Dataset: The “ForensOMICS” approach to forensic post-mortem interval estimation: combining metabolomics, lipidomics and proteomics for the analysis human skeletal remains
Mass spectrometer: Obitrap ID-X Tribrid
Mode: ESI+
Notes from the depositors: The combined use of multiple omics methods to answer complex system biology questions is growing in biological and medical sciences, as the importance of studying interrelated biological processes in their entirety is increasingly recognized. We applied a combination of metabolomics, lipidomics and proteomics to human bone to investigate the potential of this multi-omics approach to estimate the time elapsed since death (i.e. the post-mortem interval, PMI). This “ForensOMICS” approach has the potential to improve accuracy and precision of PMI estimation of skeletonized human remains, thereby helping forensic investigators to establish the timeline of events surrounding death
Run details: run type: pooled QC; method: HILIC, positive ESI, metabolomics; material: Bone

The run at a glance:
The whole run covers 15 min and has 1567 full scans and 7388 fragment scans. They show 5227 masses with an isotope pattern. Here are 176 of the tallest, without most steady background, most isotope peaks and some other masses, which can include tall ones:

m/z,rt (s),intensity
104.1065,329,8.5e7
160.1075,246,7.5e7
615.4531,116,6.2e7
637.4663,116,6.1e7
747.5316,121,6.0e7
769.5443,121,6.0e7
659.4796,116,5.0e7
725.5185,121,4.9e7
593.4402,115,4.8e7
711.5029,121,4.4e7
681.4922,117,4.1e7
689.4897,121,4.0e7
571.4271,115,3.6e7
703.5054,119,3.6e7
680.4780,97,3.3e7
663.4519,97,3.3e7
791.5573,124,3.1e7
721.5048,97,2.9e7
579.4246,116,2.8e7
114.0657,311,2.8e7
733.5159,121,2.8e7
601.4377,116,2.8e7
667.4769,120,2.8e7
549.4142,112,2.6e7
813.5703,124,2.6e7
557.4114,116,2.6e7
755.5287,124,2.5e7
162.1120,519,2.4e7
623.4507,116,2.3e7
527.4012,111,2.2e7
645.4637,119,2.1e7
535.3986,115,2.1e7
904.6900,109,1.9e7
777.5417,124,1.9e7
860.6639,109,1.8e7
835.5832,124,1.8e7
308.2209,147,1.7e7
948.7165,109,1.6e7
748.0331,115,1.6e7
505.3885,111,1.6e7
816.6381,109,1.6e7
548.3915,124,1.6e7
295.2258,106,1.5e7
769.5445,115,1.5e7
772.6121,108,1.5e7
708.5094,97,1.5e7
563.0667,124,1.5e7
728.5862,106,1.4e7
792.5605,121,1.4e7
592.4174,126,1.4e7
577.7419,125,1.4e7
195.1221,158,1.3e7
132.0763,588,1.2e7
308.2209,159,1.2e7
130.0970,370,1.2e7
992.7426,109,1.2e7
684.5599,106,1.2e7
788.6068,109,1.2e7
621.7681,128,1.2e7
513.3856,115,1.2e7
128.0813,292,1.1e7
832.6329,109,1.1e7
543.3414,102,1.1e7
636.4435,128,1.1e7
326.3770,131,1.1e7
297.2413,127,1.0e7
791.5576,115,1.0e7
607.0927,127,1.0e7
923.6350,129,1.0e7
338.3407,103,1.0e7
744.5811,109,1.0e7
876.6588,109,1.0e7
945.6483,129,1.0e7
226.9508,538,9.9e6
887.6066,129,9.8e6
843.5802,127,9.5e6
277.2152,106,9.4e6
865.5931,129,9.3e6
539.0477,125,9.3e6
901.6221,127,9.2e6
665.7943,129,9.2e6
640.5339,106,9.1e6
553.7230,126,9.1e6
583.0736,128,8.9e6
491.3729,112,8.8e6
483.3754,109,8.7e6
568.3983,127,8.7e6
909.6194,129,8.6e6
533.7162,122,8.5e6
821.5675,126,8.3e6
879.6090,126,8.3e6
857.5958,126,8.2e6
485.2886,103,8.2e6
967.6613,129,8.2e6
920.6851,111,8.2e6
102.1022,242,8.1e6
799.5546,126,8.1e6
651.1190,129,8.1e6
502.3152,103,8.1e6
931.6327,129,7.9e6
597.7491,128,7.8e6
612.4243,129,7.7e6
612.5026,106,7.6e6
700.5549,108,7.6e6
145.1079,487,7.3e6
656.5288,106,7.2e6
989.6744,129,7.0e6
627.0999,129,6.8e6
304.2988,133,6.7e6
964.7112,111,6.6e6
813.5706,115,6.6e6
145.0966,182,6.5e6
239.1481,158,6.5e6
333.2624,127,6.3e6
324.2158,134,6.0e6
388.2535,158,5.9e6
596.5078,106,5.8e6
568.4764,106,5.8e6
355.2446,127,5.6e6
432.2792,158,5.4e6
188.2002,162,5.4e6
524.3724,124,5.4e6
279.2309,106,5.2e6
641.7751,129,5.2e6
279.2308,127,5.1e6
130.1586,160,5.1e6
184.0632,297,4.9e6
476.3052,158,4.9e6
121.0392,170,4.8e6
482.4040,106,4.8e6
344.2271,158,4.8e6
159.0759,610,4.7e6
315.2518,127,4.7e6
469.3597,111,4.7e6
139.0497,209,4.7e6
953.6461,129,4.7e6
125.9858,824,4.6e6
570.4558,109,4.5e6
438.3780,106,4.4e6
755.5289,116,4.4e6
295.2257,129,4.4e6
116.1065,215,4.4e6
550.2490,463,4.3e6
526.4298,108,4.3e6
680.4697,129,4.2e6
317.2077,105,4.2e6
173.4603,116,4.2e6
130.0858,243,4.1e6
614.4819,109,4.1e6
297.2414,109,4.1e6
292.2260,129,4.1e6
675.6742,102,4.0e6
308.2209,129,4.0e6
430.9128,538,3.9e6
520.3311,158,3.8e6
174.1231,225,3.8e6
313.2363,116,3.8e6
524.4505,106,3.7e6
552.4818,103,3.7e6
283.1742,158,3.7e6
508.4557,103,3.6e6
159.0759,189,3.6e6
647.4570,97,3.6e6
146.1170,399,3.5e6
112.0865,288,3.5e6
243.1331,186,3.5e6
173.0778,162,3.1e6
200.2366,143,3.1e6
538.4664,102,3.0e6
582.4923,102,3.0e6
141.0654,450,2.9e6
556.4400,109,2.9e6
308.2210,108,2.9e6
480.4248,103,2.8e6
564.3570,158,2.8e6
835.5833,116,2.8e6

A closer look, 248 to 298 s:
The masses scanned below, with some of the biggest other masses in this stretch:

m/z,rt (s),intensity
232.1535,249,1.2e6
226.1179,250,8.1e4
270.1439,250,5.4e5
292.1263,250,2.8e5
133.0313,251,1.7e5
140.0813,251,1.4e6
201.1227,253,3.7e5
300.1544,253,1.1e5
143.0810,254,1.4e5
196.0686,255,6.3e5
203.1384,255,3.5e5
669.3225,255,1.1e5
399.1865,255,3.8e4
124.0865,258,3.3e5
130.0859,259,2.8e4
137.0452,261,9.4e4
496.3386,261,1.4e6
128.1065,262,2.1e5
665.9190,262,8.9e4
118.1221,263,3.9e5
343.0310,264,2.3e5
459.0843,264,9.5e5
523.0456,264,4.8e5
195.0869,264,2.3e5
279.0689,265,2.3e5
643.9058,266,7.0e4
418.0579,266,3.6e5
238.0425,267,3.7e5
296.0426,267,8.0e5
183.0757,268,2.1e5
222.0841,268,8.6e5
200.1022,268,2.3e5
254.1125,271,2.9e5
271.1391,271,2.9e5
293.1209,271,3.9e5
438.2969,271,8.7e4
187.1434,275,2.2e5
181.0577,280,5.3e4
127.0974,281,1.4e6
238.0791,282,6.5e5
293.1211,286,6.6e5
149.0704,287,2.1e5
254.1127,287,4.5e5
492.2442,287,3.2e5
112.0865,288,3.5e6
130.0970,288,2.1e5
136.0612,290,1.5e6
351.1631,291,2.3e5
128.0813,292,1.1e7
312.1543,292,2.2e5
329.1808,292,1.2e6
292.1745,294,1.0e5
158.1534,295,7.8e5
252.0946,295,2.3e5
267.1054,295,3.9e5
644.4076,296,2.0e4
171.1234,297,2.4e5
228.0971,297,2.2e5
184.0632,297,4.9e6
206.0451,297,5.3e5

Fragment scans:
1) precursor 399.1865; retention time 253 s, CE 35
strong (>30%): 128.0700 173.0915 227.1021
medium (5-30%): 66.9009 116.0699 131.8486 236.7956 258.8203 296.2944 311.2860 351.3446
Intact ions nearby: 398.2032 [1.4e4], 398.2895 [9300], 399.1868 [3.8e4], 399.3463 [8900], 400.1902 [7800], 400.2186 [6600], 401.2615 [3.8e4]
Likely formula C17H26N4O7 ([M+H]+, ion C17H27N4O7+). (p = 0.78).
Peak assignments: 116.0699 C5H10NO2+; 128.0700 C6H10NO2+; 173.0915 C7H13N2O3+; 227.1021 C10H15N2O4+ (C7H12N2O3 lost)

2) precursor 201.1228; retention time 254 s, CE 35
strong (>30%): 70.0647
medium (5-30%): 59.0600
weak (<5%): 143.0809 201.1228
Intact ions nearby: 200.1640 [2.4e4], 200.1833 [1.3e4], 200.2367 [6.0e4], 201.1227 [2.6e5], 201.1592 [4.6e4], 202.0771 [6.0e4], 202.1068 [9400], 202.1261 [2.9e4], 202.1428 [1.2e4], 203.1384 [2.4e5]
Composition C9H17N2O3+; not identified further. (p = 1.00).
Peak assignments: 59.0600 C2H7N2+ (C7H10O3 lost); 70.0647 C4H8N+ (C5H9NO3 lost); 143.0809 C6H11N2O2+ (C3H6O lost); 201.1228 C9H17N2O3+ (precursor)

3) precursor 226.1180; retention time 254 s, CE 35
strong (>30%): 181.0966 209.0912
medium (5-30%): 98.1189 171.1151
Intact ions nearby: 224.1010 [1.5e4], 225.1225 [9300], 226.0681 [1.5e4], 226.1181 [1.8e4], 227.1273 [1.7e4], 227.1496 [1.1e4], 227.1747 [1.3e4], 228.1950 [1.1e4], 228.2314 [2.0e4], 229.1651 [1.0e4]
Tentative composition C10H16N3O3+. (p = 0.83).
Peak assignments: 181.0966 C9H13N2O2+ (CH3NO lost); 209.0912 C10H13N2O3+ (NH3 lost)

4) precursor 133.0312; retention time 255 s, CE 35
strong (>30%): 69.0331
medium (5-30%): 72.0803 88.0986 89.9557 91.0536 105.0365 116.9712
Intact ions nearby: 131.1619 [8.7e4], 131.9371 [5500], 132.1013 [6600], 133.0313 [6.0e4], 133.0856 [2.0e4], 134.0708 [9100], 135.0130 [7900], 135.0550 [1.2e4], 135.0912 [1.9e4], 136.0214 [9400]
Composition C5H9O2S+; not identified further. This scan alone may not settle the call. (p = 0.95).
Peak assignments: 69.0331 C4H5O+ (CH4OS lost); 105.0365 C4H9OS+ (CO lost)

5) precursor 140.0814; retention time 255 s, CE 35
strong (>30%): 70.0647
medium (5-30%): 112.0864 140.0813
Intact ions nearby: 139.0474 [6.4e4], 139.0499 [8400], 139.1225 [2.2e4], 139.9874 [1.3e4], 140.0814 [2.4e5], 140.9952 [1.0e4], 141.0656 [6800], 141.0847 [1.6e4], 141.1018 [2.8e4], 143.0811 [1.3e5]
Likely formula C6H9N3O ([M+H]+, ion C6H10N3O+). (p = 0.71).
Peak assignments: 70.0647 C4H8N+ (C2H2N2O lost); 112.0864 C5H10N3+ (CO lost); 140.0813 C6H10N3O+ (precursor)

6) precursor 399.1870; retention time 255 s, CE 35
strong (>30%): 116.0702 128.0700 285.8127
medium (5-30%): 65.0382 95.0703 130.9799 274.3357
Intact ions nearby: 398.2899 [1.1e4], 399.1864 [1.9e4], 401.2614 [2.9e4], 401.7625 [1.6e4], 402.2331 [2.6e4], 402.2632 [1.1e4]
Likely formula C17H26N4O7 ([M+H]+, ion C17H27N4O7+). This scan alone may not settle the call. (p = 0.77).
Peak assignments: 65.0382 C5H5+; 116.0702 C5H10NO2+; 128.0700 C6H10NO2+

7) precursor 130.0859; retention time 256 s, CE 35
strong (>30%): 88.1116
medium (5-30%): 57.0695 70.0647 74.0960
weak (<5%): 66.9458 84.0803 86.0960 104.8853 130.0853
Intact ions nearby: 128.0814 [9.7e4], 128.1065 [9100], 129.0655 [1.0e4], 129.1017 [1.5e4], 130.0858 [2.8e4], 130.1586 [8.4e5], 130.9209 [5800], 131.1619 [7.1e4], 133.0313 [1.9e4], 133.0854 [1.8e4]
Likely formula C6H11NO2 ([M+H]+, ion C6H12NO2+). The spectrum may be mixed.

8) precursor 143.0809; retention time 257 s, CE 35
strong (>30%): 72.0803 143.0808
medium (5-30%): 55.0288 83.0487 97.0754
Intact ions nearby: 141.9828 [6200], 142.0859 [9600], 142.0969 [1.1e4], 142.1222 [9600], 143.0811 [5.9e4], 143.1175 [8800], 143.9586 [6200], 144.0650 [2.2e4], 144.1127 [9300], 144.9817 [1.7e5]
Likely formula C6H10N2O2 ([M+H]+, ion C6H11N2O2+). (p = 0.78).
Peak assignments: 55.0288 C2H3N2+ (C4H8O2 lost); 72.0803 C4H10N+ (C2HNO2 lost); 83.0487 C5H7O+ (CH4N2O lost); 97.0754 C5H9N2+ (CH2O2 lost); 143.0808 C6H11N2O2+ (precursor)

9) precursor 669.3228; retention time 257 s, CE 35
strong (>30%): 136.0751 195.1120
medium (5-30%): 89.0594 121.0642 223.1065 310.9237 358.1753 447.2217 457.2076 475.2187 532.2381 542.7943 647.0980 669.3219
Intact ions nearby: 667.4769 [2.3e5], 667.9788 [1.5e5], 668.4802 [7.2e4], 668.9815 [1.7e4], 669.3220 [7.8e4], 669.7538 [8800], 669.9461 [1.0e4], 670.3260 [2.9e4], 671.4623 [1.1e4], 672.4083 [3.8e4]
Tentative composition C33H45N6O9+. (p = 0.61).
Peak assignments: 121.0642 C8H9O+; 136.0751 C8H10NO+; 195.1120 C10H15N2O2+; 223.1065 C11H15N2O3+; 447.2217 C22H31N4O6+; 532.2381 C25H34N5O8+ (C8H11NO lost); 669.3219 C33H45N6O9+ (precursor)
Chance of each structure for C33H44N6O9 [M+H]+: CC(C)CC(NC(=O)C1CCC(=O)N1)C(=O)NC(CO)C(=O)NC(Cc1ccc(O)cc1)C(=O)NCC(=O)NCCc1ccc(O)cc1 (in silico), p=0.15; not listed, p=0.85

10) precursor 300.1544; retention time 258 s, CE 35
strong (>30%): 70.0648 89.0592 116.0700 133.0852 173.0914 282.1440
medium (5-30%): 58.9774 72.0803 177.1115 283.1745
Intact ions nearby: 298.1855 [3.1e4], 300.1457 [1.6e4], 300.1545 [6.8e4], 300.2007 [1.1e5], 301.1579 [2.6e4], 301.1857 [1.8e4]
Neutral losses: H2O to 282.1440. The spectrum may be mixed.

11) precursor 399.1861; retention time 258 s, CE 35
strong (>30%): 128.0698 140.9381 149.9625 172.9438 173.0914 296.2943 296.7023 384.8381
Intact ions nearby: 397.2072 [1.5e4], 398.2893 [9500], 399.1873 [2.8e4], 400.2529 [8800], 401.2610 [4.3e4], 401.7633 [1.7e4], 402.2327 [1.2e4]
Tentative composition C17H27N4O7+. This scan alone may not settle the call. Some main peaks are unassigned, so the spectrum may be mixed.

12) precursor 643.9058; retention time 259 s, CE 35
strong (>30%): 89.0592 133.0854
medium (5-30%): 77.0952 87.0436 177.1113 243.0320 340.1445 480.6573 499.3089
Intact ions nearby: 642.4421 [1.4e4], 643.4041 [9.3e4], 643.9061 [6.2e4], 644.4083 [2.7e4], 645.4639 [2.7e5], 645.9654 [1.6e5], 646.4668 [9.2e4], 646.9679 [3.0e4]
No confident match or formula. The spectrum may be mixed.

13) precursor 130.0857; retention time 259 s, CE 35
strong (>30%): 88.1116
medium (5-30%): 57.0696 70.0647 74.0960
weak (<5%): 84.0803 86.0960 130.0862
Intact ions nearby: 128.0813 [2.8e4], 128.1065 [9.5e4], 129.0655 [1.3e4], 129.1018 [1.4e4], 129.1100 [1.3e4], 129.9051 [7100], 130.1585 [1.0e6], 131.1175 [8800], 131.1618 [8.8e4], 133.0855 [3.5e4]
Likely formula C6H11NO2 ([M+H]+, ion C6H12NO2+). The spectrum may be mixed.

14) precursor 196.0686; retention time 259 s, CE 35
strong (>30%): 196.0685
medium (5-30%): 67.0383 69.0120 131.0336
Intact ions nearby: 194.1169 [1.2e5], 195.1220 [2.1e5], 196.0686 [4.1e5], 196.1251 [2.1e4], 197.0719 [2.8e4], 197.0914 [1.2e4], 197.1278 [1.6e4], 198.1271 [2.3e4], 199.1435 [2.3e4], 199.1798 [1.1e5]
Tentative composition C6H11N3NaO3+. This ion alone may not settle the call.

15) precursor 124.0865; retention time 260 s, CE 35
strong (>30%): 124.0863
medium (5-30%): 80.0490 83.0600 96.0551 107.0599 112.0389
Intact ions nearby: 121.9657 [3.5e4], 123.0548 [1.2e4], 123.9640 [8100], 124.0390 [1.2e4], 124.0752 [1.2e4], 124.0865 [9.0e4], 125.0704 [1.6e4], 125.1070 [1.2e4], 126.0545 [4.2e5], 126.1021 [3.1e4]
Likely formula C6H9N3 ([M+H]+, ion C6H10N3+). (p = 0.74).
Peak assignments: 80.0490 C5H6N+ (CH4N2 lost); 83.0600 C4H7N2+ (C2H3N lost); 96.0551 C4H6N3+ (C2H4 lost); 107.0599 C6H7N2+ (NH3 lost); 124.0863 C6H10N3+ (precursor)
Chance of each structure for C6H9N3 [M+H]+: 5-cyclopropyl-1H-pyrazol-3-amine, Nc1cc(C2CC2)[nH]n1, p=0.26; (1-ethylpyrazol-4-yl)methanimine, CCn1cc(C=N)cn1, p=0.04; not listed, p=0.70

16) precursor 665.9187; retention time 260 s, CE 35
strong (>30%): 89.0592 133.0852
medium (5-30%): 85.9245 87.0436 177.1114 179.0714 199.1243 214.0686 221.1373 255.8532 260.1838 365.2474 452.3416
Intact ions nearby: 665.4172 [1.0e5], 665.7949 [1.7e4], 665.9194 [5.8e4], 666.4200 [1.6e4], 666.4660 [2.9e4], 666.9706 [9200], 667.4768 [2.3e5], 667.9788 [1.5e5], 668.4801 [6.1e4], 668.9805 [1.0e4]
No annotation. The spectrum may be mixed.

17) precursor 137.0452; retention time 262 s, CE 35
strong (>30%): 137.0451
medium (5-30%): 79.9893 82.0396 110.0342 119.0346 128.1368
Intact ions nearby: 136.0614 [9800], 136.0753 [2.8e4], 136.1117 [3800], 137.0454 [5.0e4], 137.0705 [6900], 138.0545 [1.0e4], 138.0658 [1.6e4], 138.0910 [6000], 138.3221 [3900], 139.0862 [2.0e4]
Likely formula C5H4N4O ([M+H]+, ion C5H5N4O+). (p = 0.93).
Peak assignments: 82.0396 C3H4N3+ (C2HNO lost); 110.0342 C4H4N3O+ (HCN lost); 119.0346 C5H3N4+ (H2O lost); 137.0451 C5H5N4O+ (precursor)
Chance of each structure for C5H4N4O [M+H]+: Hypoxanthine, Oc1ncnc2nc[nH]c12, p=0.18; Allopurinol, Oc1ncnc2n[nH]cc12, p=0.10; 3,4-dihydroimidazo[4,5-b]pyrazin-5-one, O=c1cnc2nc[nH]c2[nH]1, p=0.07; not listed, p=0.65

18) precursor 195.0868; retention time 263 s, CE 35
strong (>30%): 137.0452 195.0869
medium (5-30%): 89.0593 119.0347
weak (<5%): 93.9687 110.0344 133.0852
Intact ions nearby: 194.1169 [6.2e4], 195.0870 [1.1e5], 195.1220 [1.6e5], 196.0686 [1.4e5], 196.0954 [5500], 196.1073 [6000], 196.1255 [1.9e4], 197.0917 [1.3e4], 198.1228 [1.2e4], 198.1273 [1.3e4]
Likely formula C8H10N4O2 ([M+H]+, ion C8H11N4O2+). (p = 0.99).
Peak assignments: 119.0347 C5H3N4+ (C3H8O2 lost); 137.0452 C5H5N4O+ (C3H6O lost); 195.0869 C8H11N4O2+ (precursor)
Chance of each structure for C8H10N4O2 [M+H]+: 9-(3-hydroxypropyl)-1H-purin-6-one, O=c1[nH]cnc2c1ncn2CCCO, p=0.18; 9-(2-hydroxypropyl)-1H-purin-6-one, CC(O)Cn1cnc2c(=O)[nH]cnc21, p=0.05; OCCCOc1ncnc2nc[nH]c12 (in silico), p=0.04; not listed, p=0.73

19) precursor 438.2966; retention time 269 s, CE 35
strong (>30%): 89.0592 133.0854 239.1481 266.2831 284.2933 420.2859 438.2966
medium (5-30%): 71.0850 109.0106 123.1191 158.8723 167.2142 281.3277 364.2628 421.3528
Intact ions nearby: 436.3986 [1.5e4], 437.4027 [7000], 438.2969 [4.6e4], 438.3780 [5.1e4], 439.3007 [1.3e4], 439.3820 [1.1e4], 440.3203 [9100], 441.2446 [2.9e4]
Composition C21H45NO6P+; not identified further. (p = 1.00) Class: Glycerophospholipids. The spectrum may be mixed.
Peak assignments: 71.0850 C5H11+; 266.2831 C18H36N+ (C3H9O6P lost); 284.2933 C18H38NO+ (C3H7O5P lost); 420.2859 C21H43NO5P+ (H2O lost); 438.2966 C21H45NO6P+ (precursor)

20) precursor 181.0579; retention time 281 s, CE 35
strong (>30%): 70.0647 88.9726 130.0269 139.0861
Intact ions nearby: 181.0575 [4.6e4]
Composition C6H10N2NaO3+; not identified further. This ion alone may not settle the call.

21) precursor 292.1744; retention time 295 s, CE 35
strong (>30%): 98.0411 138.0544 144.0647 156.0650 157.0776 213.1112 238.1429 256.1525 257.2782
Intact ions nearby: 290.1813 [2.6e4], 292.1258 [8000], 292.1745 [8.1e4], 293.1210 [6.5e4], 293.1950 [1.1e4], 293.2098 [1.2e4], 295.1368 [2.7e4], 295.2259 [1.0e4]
Tentative composition C13H26NO6+. (p = 0.71).
Peak assignments: 138.0544 C7H8NO2+; 144.0647 C6H10NO3+ (C7H16O3 lost); 156.0650 C7H10NO3+; 213.1112 C11H17O4+; 238.1429 C13H20NO3+ (3 H2O lost); 256.1525 C13H22NO4+ (2 H2O lost)
Chance of each structure for C13H25NO6 [M+H]+: CCCCCOC1OC(CO)C(O)C(O)C1NC(C)=O, p=0.29; CC(=O)NC1C(OCCC(C)C)OC(CO)C(O)C1O, p=0.07; CCC(C)(C)OC1OC(CO)C(O)C(O)C1NC(C)=O, p=0.06; CCCCCCC(=O)NC1C(O)OC(CO)C(O)C1O (in silico), p=0.03; not listed, p=0.55

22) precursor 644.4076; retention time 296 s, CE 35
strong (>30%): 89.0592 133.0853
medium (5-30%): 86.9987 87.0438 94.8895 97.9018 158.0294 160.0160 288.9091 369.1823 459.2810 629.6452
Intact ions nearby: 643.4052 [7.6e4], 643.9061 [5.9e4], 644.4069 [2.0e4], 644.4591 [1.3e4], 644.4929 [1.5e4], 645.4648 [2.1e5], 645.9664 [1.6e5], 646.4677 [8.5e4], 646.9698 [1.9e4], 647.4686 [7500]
Not annotated. The spectrum may be mixed.

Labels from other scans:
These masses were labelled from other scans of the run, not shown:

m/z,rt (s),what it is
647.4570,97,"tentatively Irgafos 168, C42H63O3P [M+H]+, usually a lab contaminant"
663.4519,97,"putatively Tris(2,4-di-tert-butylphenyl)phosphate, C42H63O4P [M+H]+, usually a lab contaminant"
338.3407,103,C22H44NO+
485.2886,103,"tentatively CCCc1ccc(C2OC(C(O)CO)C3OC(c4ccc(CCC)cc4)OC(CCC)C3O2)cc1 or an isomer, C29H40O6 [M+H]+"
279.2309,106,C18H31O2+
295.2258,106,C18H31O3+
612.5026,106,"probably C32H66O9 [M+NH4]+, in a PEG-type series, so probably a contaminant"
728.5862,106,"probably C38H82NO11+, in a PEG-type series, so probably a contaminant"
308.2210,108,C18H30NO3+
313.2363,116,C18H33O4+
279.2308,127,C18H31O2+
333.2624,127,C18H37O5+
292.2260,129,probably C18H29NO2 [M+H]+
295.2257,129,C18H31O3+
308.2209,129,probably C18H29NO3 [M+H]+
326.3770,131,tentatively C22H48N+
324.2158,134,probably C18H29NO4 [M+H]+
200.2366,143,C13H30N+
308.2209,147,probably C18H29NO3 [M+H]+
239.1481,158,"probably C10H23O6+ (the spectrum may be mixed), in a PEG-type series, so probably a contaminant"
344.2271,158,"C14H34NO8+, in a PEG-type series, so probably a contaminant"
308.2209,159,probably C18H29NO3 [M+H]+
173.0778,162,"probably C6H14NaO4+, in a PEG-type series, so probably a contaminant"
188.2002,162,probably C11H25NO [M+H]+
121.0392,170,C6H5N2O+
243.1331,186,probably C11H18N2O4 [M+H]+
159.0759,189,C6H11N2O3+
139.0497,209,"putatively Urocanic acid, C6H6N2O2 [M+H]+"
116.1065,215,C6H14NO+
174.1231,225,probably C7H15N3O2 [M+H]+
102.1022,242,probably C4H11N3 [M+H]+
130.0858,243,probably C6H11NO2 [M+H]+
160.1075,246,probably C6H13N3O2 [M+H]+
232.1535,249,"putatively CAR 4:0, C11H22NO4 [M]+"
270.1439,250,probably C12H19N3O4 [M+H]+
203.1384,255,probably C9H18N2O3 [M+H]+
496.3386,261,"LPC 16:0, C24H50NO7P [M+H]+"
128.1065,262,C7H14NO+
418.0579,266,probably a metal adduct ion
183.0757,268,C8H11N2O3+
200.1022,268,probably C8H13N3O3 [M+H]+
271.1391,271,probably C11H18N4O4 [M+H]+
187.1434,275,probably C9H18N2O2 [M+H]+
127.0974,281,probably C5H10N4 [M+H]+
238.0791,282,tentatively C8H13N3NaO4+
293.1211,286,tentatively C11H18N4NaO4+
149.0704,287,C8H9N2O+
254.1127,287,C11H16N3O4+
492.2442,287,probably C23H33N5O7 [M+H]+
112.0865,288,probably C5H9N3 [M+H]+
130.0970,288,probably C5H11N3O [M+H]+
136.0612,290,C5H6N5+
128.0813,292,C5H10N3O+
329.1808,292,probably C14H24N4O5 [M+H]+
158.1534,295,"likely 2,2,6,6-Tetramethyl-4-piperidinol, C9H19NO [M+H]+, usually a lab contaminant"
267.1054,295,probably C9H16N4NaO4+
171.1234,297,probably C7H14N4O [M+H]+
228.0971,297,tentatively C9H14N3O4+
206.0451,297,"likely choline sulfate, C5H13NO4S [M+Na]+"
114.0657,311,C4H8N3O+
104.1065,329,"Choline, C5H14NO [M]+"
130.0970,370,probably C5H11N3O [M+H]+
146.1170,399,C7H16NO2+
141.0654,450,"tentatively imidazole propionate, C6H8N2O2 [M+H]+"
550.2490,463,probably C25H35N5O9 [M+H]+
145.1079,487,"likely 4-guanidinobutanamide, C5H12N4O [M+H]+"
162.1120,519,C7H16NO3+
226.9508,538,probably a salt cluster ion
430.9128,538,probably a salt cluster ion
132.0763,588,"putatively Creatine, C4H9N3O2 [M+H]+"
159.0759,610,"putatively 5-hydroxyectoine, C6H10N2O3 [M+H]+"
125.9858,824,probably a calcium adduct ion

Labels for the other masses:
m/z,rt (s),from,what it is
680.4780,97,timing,"probably [M+NH4]+ of the molecule that gives 663.4519 (putatively Tris(2,4-di-tert-butylphenyl)phosphate), usually a lab contaminant"
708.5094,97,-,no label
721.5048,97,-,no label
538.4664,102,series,"probably an ethoxylated polymer, one of a series 44.026 Da apart in neutral mass"
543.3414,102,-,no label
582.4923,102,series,"probably an ethoxylated polymer, one of a series 44.026 Da apart in neutral mass"
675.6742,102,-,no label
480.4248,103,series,"probably an ethoxylated polymer, one of a series 44.026 Da apart in neutral mass"
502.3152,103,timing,probably [M+NH4]+ of the molecule that gives 485.2886 (C29H40O6)
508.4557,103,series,"probably an ethoxylated polymer, one of a series 44.026 Da apart in neutral mass"
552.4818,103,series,"probably an ethoxylated polymer, one of a series 44.026 Da apart in neutral mass"
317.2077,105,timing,probably [M+Na]+ of the molecule that gives 295.2258 (C18H30O3)
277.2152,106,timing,probably [M+H-H2O]+ of the molecule that gives 295.2258 (C18H30O3)
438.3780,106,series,"probably an ethoxylated polymer, one of a series 44.026 Da apart in neutral mass"
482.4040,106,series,"probably an ethoxylated polymer, one of a series 44.026 Da apart in neutral mass"
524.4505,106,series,"probably an ethoxylated polymer, one of a series 44.026 Da apart in neutral mass"
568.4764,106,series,"probably an ethoxylated polymer, one of a series 44.026 Da apart in neutral mass"
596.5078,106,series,"probably an ethoxylated polymer, one of a series 44.026 Da apart in neutral mass"
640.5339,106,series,"probably an ethoxylated polymer, one of a series 44.026 Da apart in neutral mass"
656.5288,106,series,"probably an ethoxylated polymer, one of a series 44.026 Da apart in neutral mass"
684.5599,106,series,"probably an ethoxylated polymer, one of a series 44.026 Da apart in neutral mass"
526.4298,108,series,"probably an ethoxylated polymer, one of a series 44.026 Da apart in neutral mass"
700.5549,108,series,"probably an ethoxylated polymer, one of a series 44.026 Da apart in neutral mass"
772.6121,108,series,"probably an ethoxylated polymer, one of a series 44.026 Da apart in neutral mass"
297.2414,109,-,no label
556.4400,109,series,"probably an ethoxylated polymer, one of a series 44.026 Da apart in neutral mass"
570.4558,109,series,"probably an ethoxylated polymer, one of a series 44.026 Da apart in neutral mass"
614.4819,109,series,"probably an ethoxylated polymer, one of a series 44.026 Da apart in neutral mass"
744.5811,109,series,"probably an ethoxylated polymer, one of a series 44.026 Da apart in neutral mass"
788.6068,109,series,"probably an ethoxylated polymer, one of a series 44.026 Da apart in neutral mass"
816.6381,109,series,"probably an ethoxylated polymer, one of a series 44.026 Da apart in neutral mass"
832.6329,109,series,"probably an ethoxylated polymer, one of a series 44.026 Da apart in neutral mass"
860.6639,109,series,"probably an ethoxylated polymer, one of a series 44.026 Da apart in neutral mass"
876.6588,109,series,"probably an ethoxylated polymer, one of a series 44.026 Da apart in neutral mass"
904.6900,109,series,"probably an ethoxylated polymer, one of a series 44.026 Da apart in neutral mass"
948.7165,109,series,"probably an ethoxylated polymer, one of a series 44.026 Da apart in neutral mass"
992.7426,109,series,"probably an ethoxylated polymer, one of a series 44.026 Da apart in neutral mass"
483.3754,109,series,"probably an ethoxylated polymer, one of a series 44.026 Da apart in neutral mass"
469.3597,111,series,"probably an ethoxylated polymer, one of a series 44.026 Da apart in neutral mass"
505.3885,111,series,"probably an ethoxylated polymer, one of a series 44.026 Da apart in neutral mass"
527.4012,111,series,"probably an ethoxylated polymer, one of a series 44.026 Da apart in neutral mass"
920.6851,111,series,"probably an ethoxylated polymer, one of a series 44.026 Da apart in neutral mass"
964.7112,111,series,"probably an ethoxylated polymer, one of a series 44.026 Da apart in neutral mass"
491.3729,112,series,"probably an ethoxylated polymer, one of a series 44.026 Da apart in neutral mass"
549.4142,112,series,"probably an ethoxylated polymer, one of a series 44.026 Da apart in neutral mass"
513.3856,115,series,"probably an ethoxylated polymer, one of a series 44.026 Da apart in neutral mass"
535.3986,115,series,"probably an ethoxylated polymer, one of a series 44.026 Da apart in neutral mass"
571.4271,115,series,"probably an ethoxylated polymer, one of a series 44.026 Da apart in neutral mass"
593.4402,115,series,"probably an ethoxylated polymer, one of a series 44.026 Da apart in neutral mass"
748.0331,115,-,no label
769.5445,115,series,"probably an ethoxylated polymer, one of a series 44.026 Da apart in neutral mass"
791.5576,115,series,"probably an ethoxylated polymer, one of a series 44.026 Da apart in neutral mass"
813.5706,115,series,"probably an ethoxylated polymer, one of a series 44.026 Da apart in neutral mass"
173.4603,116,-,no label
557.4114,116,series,"probably an ethoxylated polymer, one of a series 44.026 Da apart in neutral mass"
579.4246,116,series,"probably an ethoxylated polymer, one of a series 44.026 Da apart in neutral mass"
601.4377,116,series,"probably an ethoxylated polymer, one of a series 44.026 Da apart in neutral mass"
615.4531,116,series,"probably an ethoxylated polymer, one of a series 44.026 Da apart in neutral mass"
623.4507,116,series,"probably an ethoxylated polymer, one of a series 44.026 Da apart in neutral mass"
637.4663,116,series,"probably an ethoxylated polymer, one of a series 44.026 Da apart in neutral mass"
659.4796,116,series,"probably an ethoxylated polymer, one of a series 44.026 Da apart in neutral mass"
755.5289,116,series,"probably an ethoxylated polymer, one of a series 44.026 Da apart in neutral mass"
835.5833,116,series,"probably an ethoxylated polymer, one of a series 44.026 Da apart in neutral mass"
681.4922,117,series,"probably an ethoxylated polymer, one of a series 44.026 Da apart in neutral mass"
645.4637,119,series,"probably an ethoxylated polymer, one of a series 44.026 Da apart in neutral mass"
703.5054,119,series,"probably an ethoxylated polymer, one of a series 44.026 Da apart in neutral mass"
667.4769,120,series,"probably an ethoxylated polymer, one of a series 44.026 Da apart in neutral mass"
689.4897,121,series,"probably an ethoxylated polymer, one of a series 44.026 Da apart in neutral mass"
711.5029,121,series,"probably an ethoxylated polymer, one of a series 44.026 Da apart in neutral mass"
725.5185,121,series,"probably an ethoxylated polymer, one of a series 44.026 Da apart in neutral mass"
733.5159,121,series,"probably an ethoxylated polymer, one of a series 44.026 Da apart in neutral mass"
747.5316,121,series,"probably an ethoxylated polymer, one of a series 44.026 Da apart in neutral mass"
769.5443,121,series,"probably an ethoxylated polymer, one of a series 44.026 Da apart in neutral mass"
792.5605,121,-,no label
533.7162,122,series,"probably an ethoxylated polymer, one of a series 44.026 Da apart in neutral mass"
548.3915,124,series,"probably an ethoxylated polymer, one of a series 44.026 Da apart in neutral mass"
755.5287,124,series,"probably an ethoxylated polymer, one of a series 44.026 Da apart in neutral mass"
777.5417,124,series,"probably an ethoxylated polymer, one of a series 44.026 Da apart in neutral mass"
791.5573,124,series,"probably an ethoxylated polymer, one of a series 44.026 Da apart in neutral mass"
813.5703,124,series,"probably an ethoxylated polymer, one of a series 44.026 Da apart in neutral mass"
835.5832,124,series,"probably an ethoxylated polymer, one of a series 44.026 Da apart in neutral mass"
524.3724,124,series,"probably an ethoxylated polymer, one of a series 44.026 Da apart in neutral mass"
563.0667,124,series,"probably an ethoxylated polymer, one of a series 44.026 Da apart in neutral mass"
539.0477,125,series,"probably an ethoxylated polymer, one of a series 44.026 Da apart in neutral mass"
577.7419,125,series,"probably an ethoxylated polymer, one of a series 44.026 Da apart in neutral mass"
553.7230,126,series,"probably an ethoxylated polymer, one of a series 44.026 Da apart in neutral mass"
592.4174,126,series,"probably an ethoxylated polymer, one of a series 44.026 Da apart in neutral mass"
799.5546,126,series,"probably an ethoxylated polymer, one of a series 44.026 Da apart in neutral mass"
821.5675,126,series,"probably an ethoxylated polymer, one of a series 44.026 Da apart in neutral mass"
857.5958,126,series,"probably an ethoxylated polymer, one of a series 44.026 Da apart in neutral mass"
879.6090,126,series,"probably an ethoxylated polymer, one of a series 44.026 Da apart in neutral mass"
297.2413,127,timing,probably [M+H-2H2O]+ of the molecule that gives 333.2624 (C18H36O5)
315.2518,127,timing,probably [M+H-H2O]+ of the molecule that gives 333.2624 (C18H36O5)
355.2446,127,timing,probably [M+Na]+ of the molecule that gives 333.2624 (C18H36O5)
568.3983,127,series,"probably an ethoxylated polymer, one of a series 44.026 Da apart in neutral mass"
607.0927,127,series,"probably an ethoxylated polymer, one of a series 44.026 Da apart in neutral mass"
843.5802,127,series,"probably an ethoxylated polymer, one of a series 44.026 Da apart in neutral mass"
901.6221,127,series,"probably an ethoxylated polymer, one of a series 44.026 Da apart in neutral mass"
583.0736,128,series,"probably an ethoxylated polymer, one of a series 44.026 Da apart in neutral mass"
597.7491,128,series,"probably an ethoxylated polymer, one of a series 44.026 Da apart in neutral mass"
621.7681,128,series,"probably an ethoxylated polymer, one of a series 44.026 Da apart in neutral mass"
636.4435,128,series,"probably an ethoxylated polymer, one of a series 44.026 Da apart in neutral mass"
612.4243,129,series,"probably an ethoxylated polymer, one of a series 44.026 Da apart in neutral mass"
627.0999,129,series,"probably an ethoxylated polymer, one of a series 44.026 Da apart in neutral mass"
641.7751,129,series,"probably an ethoxylated polymer, one of a series 44.026 Da apart in neutral mass"
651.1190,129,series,"probably an ethoxylated polymer, one of a series 44.026 Da apart in neutral mass"
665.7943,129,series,"probably an ethoxylated polymer, one of a series 44.026 Da apart in neutral mass"
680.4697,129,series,"probably an ethoxylated polymer, one of a series 44.026 Da apart in neutral mass"
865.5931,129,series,"probably an ethoxylated polymer, one of a series 44.026 Da apart in neutral mass"
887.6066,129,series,"probably an ethoxylated polymer, one of a series 44.026 Da apart in neutral mass"
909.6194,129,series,"probably an ethoxylated polymer, one of a series 44.026 Da apart in neutral mass"
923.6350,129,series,"probably an ethoxylated polymer, one of a series 44.026 Da apart in neutral mass"
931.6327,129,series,"probably an ethoxylated polymer, one of a series 44.026 Da apart in neutral mass"
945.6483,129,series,"probably an ethoxylated polymer, one of a series 44.026 Da apart in neutral mass"
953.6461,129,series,"probably an ethoxylated polymer, one of a series 44.026 Da apart in neutral mass"
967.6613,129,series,"probably an ethoxylated polymer, one of a series 44.026 Da apart in neutral mass"
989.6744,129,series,"probably an ethoxylated polymer, one of a series 44.026 Da apart in neutral mass"
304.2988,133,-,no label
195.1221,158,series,"probably an ethoxylated polymer, one of a series 44.026 Da apart in neutral mass"
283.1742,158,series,"probably an ethoxylated polymer, one of a series 44.026 Da apart in neutral mass"
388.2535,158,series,"probably an ethoxylated polymer, one of a series 44.026 Da apart in neutral mass"
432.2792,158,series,"probably an ethoxylated polymer, one of a series 44.026 Da apart in neutral mass"
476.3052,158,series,"probably an ethoxylated polymer, one of a series 44.026 Da apart in neutral mass"
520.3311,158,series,"probably an ethoxylated polymer, one of a series 44.026 Da apart in neutral mass"
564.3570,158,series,"probably an ethoxylated polymer, one of a series 44.026 Da apart in neutral mass"
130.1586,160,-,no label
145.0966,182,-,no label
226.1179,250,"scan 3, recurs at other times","tentatively C10H16N3O3+ (perhaps background, or a peak's tail)"
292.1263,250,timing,probably [M+Na]+ of the molecule that gives 270.1439 (C12H19N3O4)
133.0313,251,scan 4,probably C5H9O2S+
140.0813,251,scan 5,probably C6H9N3O [M+H]+
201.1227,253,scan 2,C9H17N2O3+
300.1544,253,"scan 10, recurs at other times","no label (perhaps background, or a peak's tail)"
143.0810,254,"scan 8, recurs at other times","probably C6H10N2O2 [M+H]+ (perhaps background, or a peak's tail)"
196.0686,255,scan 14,tentatively C6H11N3NaO3+
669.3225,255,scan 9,tentatively C33H45N6O9+
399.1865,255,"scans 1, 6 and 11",probably C17H26N4O7 [M+H]+
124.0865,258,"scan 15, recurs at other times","probably C6H9N3 [M+H]+ (perhaps background, or a peak's tail)"
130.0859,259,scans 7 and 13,probably C6H11NO2 [M+H]+ (the spectrum may be mixed)
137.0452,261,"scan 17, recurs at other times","probably C5H4N4O [M+H]+ (perhaps background, or a peak's tail)"
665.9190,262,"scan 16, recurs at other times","no label (perhaps background, or a peak's tail)"
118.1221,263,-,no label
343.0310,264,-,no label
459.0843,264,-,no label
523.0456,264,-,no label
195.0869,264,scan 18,probably C8H10N4O2 [M+H]+
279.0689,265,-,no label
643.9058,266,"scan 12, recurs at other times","no label (perhaps background, or a peak's tail)"
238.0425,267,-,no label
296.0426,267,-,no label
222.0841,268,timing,probably [M+Na]+ of the molecule that gives 200.1022 (C8H13N3O3)
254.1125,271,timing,probably [M+H-NH3]+ of the molecule that gives 271.1391 (C11H18N4O4)
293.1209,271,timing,probably [M+Na]+ of the molecule that gives 271.1391 (C11H18N4O4)
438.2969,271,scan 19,C21H45NO6P+ (the spectrum may be mixed)
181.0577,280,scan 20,probably C6H10N2NaO3+
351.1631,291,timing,probably [M+Na]+ of the molecule that gives 329.1808 (C14H24N4O5)
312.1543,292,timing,probably [M+H-NH3]+ of the molecule that gives 329.1808 (C14H24N4O5)
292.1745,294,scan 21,tentatively C13H26NO6+
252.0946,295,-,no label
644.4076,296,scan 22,no label
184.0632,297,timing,probably [M+H]+ of the molecule that gives 206.0451 (likely choline sulfate)

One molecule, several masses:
- At 97 s, 2 masses probably come from one molecule, putatively Tris(2,4-di-tert-butylphenyl)phosphate (C42H63O4P), usually a lab contaminant: 663.4519 [M+H]+ and 680.4780 [M+NH4]+.
- At 103 s, 2 masses probably come from one molecule, tentatively CCCc1ccc(C2OC(C(O)CO)C3OC(c4ccc(CCC)cc4)OC(CCC)C3O2)cc1 or an isomer (C29H40O6): 485.2886 [M+H]+ and 502.3152 [M+NH4]+.
- At 106 s, 3 masses probably come from one molecule, C18H30O3: 295.2258 [M+H]+, 317.2077 [M+Na]+ and 277.2152 [M+H-H2O]+.
- At 127 s, 4 masses probably come from one molecule, C18H36O5: 333.2624 [M+H]+, 355.2446 [M+Na]+, 315.2518 [M+H-H2O]+ and 297.2413 [M+H-2H2O]+.
- At 250 s, 2 masses probably come from one molecule, C12H19N3O4: 270.1439 [M+H]+ and 292.1263 [M+Na]+.
- At 268 s, 2 masses probably come from one molecule, C8H13N3O3: 200.1022 [M+H]+ and 222.0841 [M+Na]+.
- At 271 s, 3 masses probably come from one molecule, C11H18N4O4: 271.1391 [M+H]+, 293.1209 [M+Na]+ and 254.1125 [M+H-NH3]+.
- At 292 s, 3 masses probably come from one molecule, C14H24N4O5: 329.1808 [M+H]+, 351.1631 [M+Na]+ and 312.1543 [M+H-NH3]+.
- At 297 s, 2 masses probably come from one molecule, likely choline sulfate (C5H13NO4S): 206.0451 [M+Na]+ and 184.0632 [M+H]+.